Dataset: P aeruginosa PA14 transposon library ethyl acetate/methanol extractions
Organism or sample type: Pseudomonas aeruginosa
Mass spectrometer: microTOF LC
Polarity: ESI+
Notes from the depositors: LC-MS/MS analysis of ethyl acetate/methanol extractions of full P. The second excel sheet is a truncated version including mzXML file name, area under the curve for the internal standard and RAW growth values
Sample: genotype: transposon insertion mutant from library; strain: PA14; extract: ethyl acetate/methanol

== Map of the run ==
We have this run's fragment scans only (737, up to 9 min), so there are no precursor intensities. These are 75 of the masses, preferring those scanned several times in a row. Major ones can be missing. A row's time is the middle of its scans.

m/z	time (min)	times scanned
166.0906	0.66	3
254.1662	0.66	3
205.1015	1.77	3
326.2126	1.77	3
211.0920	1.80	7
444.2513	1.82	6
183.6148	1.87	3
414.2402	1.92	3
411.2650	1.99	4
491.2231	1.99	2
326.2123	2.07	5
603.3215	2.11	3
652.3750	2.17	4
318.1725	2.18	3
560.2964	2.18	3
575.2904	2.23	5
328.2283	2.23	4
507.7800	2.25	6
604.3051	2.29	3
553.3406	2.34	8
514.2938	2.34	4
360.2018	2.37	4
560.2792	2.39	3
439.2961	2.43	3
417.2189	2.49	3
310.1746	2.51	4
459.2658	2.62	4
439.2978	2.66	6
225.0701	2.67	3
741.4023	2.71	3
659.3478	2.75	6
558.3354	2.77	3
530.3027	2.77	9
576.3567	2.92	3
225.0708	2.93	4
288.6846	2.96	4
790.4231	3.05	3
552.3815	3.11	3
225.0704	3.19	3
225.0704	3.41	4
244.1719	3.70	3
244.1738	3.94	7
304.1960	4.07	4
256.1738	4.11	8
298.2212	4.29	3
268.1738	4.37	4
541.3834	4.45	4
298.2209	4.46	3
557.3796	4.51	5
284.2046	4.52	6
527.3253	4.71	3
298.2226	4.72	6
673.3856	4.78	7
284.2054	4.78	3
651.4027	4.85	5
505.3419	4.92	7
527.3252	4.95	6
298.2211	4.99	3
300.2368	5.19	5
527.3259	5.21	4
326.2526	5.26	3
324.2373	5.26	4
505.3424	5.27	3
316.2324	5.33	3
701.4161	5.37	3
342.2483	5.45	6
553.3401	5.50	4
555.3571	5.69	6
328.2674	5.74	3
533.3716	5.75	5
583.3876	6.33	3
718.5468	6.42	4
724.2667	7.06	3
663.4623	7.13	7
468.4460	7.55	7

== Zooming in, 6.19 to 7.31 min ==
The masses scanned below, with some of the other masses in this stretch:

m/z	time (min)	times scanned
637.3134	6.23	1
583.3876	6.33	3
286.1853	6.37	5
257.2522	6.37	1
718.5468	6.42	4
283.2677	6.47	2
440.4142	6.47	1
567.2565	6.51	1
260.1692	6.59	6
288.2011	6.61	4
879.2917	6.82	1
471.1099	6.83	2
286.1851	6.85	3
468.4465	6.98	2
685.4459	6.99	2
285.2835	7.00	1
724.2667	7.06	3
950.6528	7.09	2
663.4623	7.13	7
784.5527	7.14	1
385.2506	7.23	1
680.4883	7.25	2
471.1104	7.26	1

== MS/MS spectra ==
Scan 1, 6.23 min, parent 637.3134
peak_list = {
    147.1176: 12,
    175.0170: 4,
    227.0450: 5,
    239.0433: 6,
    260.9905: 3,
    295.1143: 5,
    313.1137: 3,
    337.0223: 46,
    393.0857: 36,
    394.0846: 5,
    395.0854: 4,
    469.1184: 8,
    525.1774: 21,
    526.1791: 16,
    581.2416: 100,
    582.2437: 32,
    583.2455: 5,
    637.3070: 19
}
Ion formula probably C33H51O8P2+. (p = 0.58).
Ranked candidates for C33H50O8P2 [M+H]+:
  47% CC(C)(C)c1ccc(OP2(=O)OCC3(CO2)COP(=O)(Oc2ccc(C(C)(C)C)cc2C(C)(C)C)OC3)c(C(C)(C)C)c1
  53% something else
Peaks:
  637.3070 C33H51O8P2+ (precursor)
  581.2416 C29H43O8P2+ loss of C4H8
  525.1774 C25H35O8P2+
  469.1184 C21H27O8P2+
  393.0857 C15H23O8P2+
  239.0433 C4H17O7P2+
  227.0450 C10H12O4P+
  147.1176 C11H15+

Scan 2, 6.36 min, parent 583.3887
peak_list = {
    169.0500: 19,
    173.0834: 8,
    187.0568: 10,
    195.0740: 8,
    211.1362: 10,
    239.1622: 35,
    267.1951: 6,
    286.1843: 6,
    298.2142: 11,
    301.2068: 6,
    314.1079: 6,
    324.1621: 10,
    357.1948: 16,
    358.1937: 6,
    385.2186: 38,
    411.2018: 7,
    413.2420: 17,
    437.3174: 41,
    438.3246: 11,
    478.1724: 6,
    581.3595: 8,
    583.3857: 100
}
C30H56NaO9+; most likely C30H56O9 as [M+Na]+. No structure assigned. This scan alone may not settle the call. (p = 0.83).
Ranked candidates for C30H56O9 [M+Na]+:
  40% CCCCCCCCCC(CC(=O)O)OC(=O)CC(CCCCCCCCC)OC1OC(C)C(O)C(O)C1O
  60% something else
Peaks:
  583.3857 C30H56NaO9+ (precursor)
  411.2018 C19H32NaO8+
  357.1948 C18H29O7+
  187.0568 C6H12NaO5+
  169.0500 C8H9O4+

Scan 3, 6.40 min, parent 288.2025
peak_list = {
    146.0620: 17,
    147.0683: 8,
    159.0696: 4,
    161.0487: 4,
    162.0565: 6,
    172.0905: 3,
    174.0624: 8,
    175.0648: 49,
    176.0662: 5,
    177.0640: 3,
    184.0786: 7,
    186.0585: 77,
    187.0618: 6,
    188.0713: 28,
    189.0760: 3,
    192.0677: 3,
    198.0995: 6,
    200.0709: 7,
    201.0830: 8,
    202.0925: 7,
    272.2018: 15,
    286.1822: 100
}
Likely magnesium adduct ion: MgC14H29N2ONa+. (p = 0.58)

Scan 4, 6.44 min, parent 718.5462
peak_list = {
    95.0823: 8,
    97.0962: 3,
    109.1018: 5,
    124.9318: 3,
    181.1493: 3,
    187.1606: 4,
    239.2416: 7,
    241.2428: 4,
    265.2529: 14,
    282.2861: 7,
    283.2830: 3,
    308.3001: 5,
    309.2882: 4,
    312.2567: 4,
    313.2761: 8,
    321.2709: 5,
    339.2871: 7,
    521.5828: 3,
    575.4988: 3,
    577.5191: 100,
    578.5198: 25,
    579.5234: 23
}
Ion formula probably C39H77NO8P+. (p = 0.87). Class: Glycerophospholipids. This scan alone may not settle the call.
Peaks:
  577.5191 C37H69O4+
  339.2871 C21H39O3+
  265.2529 C18H33O+
  109.1018 C8H13+

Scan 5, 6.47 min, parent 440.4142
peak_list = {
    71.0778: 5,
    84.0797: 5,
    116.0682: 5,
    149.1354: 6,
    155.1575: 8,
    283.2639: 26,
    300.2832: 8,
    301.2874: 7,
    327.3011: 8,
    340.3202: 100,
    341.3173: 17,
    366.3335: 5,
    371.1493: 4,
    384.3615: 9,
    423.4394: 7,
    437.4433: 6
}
C27H54NO3+; most likely C27H53NO3 as [M+H]+. No structure assigned. This scan alone may not settle the call. (p = 0.80).
Ranked candidates for C27H53NO3 [M+H]+:
  18% CCCCCCCCCCCCCCCC(=O)OCCN1C(C)(C)CC(O)CC1(C)C (in silico)
  82% something else
Peaks:
  366.3335 C23H44NO2+ loss of C4H10O
  341.3173 C25H41+
  340.3202 C21H42NO2+
  327.3011 C24H39+
  283.2639 C18H35O2+
  84.0797 C5H10N+

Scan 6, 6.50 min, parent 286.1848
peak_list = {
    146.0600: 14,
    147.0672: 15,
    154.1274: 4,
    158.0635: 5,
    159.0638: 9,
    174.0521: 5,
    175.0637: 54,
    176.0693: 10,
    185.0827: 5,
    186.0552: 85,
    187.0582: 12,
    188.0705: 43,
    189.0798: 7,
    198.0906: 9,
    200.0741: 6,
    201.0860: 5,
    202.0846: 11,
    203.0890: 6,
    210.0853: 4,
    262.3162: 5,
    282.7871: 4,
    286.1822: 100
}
Likely calcium adduct ion: CaC15H29NNa+. (p = 0.79)

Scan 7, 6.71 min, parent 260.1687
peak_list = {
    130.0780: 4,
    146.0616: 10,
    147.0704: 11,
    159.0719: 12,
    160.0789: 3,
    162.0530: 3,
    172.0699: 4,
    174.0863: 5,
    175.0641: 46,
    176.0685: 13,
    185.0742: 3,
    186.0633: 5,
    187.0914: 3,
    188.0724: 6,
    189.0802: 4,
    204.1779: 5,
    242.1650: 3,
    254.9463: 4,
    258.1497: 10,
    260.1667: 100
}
C16H22NO2+; most likely C16H21NO2 as [M+H]+. No structure assigned. (p = 0.75).
Ranked candidates for C16H21NO2 [M+H]+:
  24% 2-heptyl-3-hydroxy-4(1H)-Quinolone, CCCCCCCc1nc2ccccc2c(O)c1O
  76% something else
Peaks:
  260.1667 C16H22NO2+ (precursor)
  188.0724 C11H10NO2+ loss of C5H12
  162.0530 C9H8NO2+ loss of C7H14
  146.0616 C9H8NO+

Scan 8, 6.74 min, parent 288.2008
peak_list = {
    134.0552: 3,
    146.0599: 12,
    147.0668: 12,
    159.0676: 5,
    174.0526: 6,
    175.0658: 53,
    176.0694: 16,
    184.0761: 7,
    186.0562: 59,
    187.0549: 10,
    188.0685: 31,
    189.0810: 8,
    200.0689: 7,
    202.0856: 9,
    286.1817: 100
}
Likely calcium adduct ion: CaC17H30N+. (p = 0.56)

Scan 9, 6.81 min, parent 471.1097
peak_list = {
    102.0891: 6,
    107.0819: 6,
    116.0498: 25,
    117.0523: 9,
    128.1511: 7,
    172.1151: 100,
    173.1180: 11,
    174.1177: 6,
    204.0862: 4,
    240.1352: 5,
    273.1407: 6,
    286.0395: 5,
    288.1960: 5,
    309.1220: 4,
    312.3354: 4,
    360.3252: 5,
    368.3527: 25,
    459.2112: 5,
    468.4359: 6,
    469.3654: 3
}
Ion formula probably C26H16N4NaO4+. This ion alone may not settle the call.

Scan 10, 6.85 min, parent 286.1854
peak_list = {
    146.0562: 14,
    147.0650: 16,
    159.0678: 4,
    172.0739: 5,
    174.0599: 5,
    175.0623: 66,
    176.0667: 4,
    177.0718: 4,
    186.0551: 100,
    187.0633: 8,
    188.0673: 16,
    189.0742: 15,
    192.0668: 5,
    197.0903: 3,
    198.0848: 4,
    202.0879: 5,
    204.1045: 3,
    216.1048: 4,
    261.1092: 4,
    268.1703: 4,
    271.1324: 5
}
Likely calcium adduct ion: CaC15H29NNa+. (p = 0.79)

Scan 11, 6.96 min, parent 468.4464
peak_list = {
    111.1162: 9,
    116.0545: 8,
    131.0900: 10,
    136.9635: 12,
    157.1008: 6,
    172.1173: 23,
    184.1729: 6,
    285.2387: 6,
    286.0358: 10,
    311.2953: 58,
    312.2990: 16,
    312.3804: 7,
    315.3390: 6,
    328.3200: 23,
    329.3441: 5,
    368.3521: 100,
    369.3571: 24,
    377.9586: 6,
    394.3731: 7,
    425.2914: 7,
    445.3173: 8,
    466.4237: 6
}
[M+H]+ of C29H57NO3; a weak lead is CCCCCCCCCCCCCCCCCC(=O)OCCN1C(C)(C)CC(O)CC1(C)C or something close to it. (p = 0.60).
Peaks:
  368.3521 C23H46NO2+
  329.3441 C21H45O2+
  328.3200 C20H42NO2+
  311.2953 C20H39O2+
  157.1008 C12H13+
  111.1162 C8H15+

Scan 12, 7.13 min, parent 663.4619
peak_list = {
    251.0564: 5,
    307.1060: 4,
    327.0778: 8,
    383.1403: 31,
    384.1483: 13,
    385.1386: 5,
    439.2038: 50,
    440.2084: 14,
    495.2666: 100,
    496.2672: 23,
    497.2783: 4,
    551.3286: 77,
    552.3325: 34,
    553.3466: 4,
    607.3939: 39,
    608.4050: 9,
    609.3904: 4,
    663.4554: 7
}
Likely Tris(2,4-di-tert-butylphenyl)phosphate, CC(C)(C)c1ccc(OP(=O)(Oc2ccc(C(C)(C)C)cc2C(C)(C)C)Oc2ccc(C(C)(C)C)cc2C(C)(C)C)c(C(C)(C)C)c1 (C42H63O4P, [M+H]+). (p = 0.83). Class: Organic phosphoric acids and derivatives.
Ranked candidates for C42H63O4P [M+H]+:
  83% Tris(2,4-di-tert-butylphenyl)phosphate, CC(C)(C)c1ccc(OP(=O)(Oc2ccc(C(C)(C)C)cc2C(C)(C)C)Oc2ccc(C(C)(C)C)cc2C(C)(C)C)c(C(C)(C)C)c1
  17% something else
Peaks:
  663.4554 C42H64O4P+ (precursor)
  607.3939 C38H56O4P+ loss of C4H8
  551.3286 C34H48O4P+
  497.2783 C30H42O4P+
  495.2666 C30H40O4P+
  439.2038 C26H32O4P+
  383.1403 C22H24O4P+
  307.1060 C16H20O4P+

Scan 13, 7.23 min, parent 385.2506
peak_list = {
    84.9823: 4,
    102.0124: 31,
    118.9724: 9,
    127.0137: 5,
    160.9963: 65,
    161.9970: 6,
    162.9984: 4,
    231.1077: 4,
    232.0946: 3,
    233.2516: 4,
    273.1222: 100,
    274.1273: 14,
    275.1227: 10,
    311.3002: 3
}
C19H37N4S2+; most likely C19H36N4S2 as [M+H]+. No structure assigned. (p = 0.71).
Ranked candidates for C19H36N4S2 [M+H]+:
  10% 6-(dioctylamino)-1H-1,3,5-triazine-2,4-dithione, CCCCCCCCN(CCCCCCCC)c1nc(=S)[nH]c(=S)[nH]1
  6% 6-[bis(2-ethylhexyl)amino]-1H-1,3,5-triazine-2,4-dithione, CCCCC(CC)CN(CC(CC)CCCC)c1nc(=S)[nH]c(=S)[nH]1
  84% something else
Peaks:
  273.1222 C11H21N4S2+
  118.9724 C2H3N2S2+

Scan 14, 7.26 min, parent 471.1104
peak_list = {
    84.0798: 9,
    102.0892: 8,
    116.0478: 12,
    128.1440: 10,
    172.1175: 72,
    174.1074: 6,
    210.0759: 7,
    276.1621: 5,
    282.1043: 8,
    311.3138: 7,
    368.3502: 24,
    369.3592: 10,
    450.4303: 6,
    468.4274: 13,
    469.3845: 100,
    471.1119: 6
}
Ion formula probably C26H16N4NaO4+. This ion alone may not settle the call. Much of the strong signal is not assigned to this ion.

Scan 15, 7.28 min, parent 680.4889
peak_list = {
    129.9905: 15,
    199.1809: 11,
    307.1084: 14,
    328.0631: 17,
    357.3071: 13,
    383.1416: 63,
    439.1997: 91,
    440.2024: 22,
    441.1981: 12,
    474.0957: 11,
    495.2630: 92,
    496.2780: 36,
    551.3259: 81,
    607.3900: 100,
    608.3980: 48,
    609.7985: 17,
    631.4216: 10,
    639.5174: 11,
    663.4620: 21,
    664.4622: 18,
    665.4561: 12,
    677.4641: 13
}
Likely Tris(2,4-di-tert-butylphenyl)phosphate, CC(C)(C)c1ccc(OP(=O)(Oc2ccc(C(C)(C)C)cc2C(C)(C)C)Oc2ccc(C(C)(C)C)cc2C(C)(C)C)c(C(C)(C)C)c1 (C42H63O4P, [M+NH4]+). (p = 0.83). Class: Organic phosphoric acids and derivatives.
Ranked candidates for C42H63O4P [M+NH4]+:
  83% Tris(2,4-di-tert-butylphenyl)phosphate, CC(C)(C)c1ccc(OP(=O)(Oc2ccc(C(C)(C)C)cc2C(C)(C)C)Oc2ccc(C(C)(C)C)cc2C(C)(C)C)c(C(C)(C)C)c1
  17% something else
Peaks:
  631.4216 C41H60O3P+
  607.3900 C38H56O4P+ loss of C4H11N
  551.3259 C34H48O4P+
  495.2630 C30H40O4P+
  439.1997 C26H32O4P+
  383.1416 C22H24O4P+

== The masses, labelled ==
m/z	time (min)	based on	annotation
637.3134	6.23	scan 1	tentatively C33H51O8P2+
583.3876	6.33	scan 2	probably C30H56O9 [M+Na]+
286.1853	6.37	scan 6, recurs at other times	probably a calcium adduct ion (perhaps background, or a peak's tail)
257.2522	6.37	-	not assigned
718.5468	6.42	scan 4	tentatively C39H77NO8P+
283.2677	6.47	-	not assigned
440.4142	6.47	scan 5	probably C27H53NO3 [M+H]+
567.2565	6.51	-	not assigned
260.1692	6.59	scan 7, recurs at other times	probably C16H21NO2 [M+H]+ (perhaps background, or a peak's tail)
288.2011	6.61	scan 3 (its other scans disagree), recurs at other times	probably a magnesium adduct ion (perhaps background, or a peak's tail)
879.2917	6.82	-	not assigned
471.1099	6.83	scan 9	tentatively C26H16N4NaO4+
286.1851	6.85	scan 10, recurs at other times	probably a calcium adduct ion (perhaps background, or a peak's tail)
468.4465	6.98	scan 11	tentatively CCCCCCCCCCCCCCCCCC(=O)OCCN1C(C)(C)CC(O)CC1(C)C or an isomer, C29H57NO3 [M+H]+, usually a lab contaminant
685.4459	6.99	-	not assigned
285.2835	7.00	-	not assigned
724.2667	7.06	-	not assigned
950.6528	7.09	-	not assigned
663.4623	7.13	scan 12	likely Tris(2,4-di-tert-butylphenyl)phosphate, C42H63O4P [M+H]+, usually a lab contaminant
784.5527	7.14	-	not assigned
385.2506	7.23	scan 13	probably C19H36N4S2 [M+H]+
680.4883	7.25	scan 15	likely Tris(2,4-di-tert-butylphenyl)phosphate, C42H63O4P [M+NH4]+, usually a lab contaminant
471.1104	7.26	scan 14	tentatively C26H16N4NaO4+ (the spectrum may be mixed)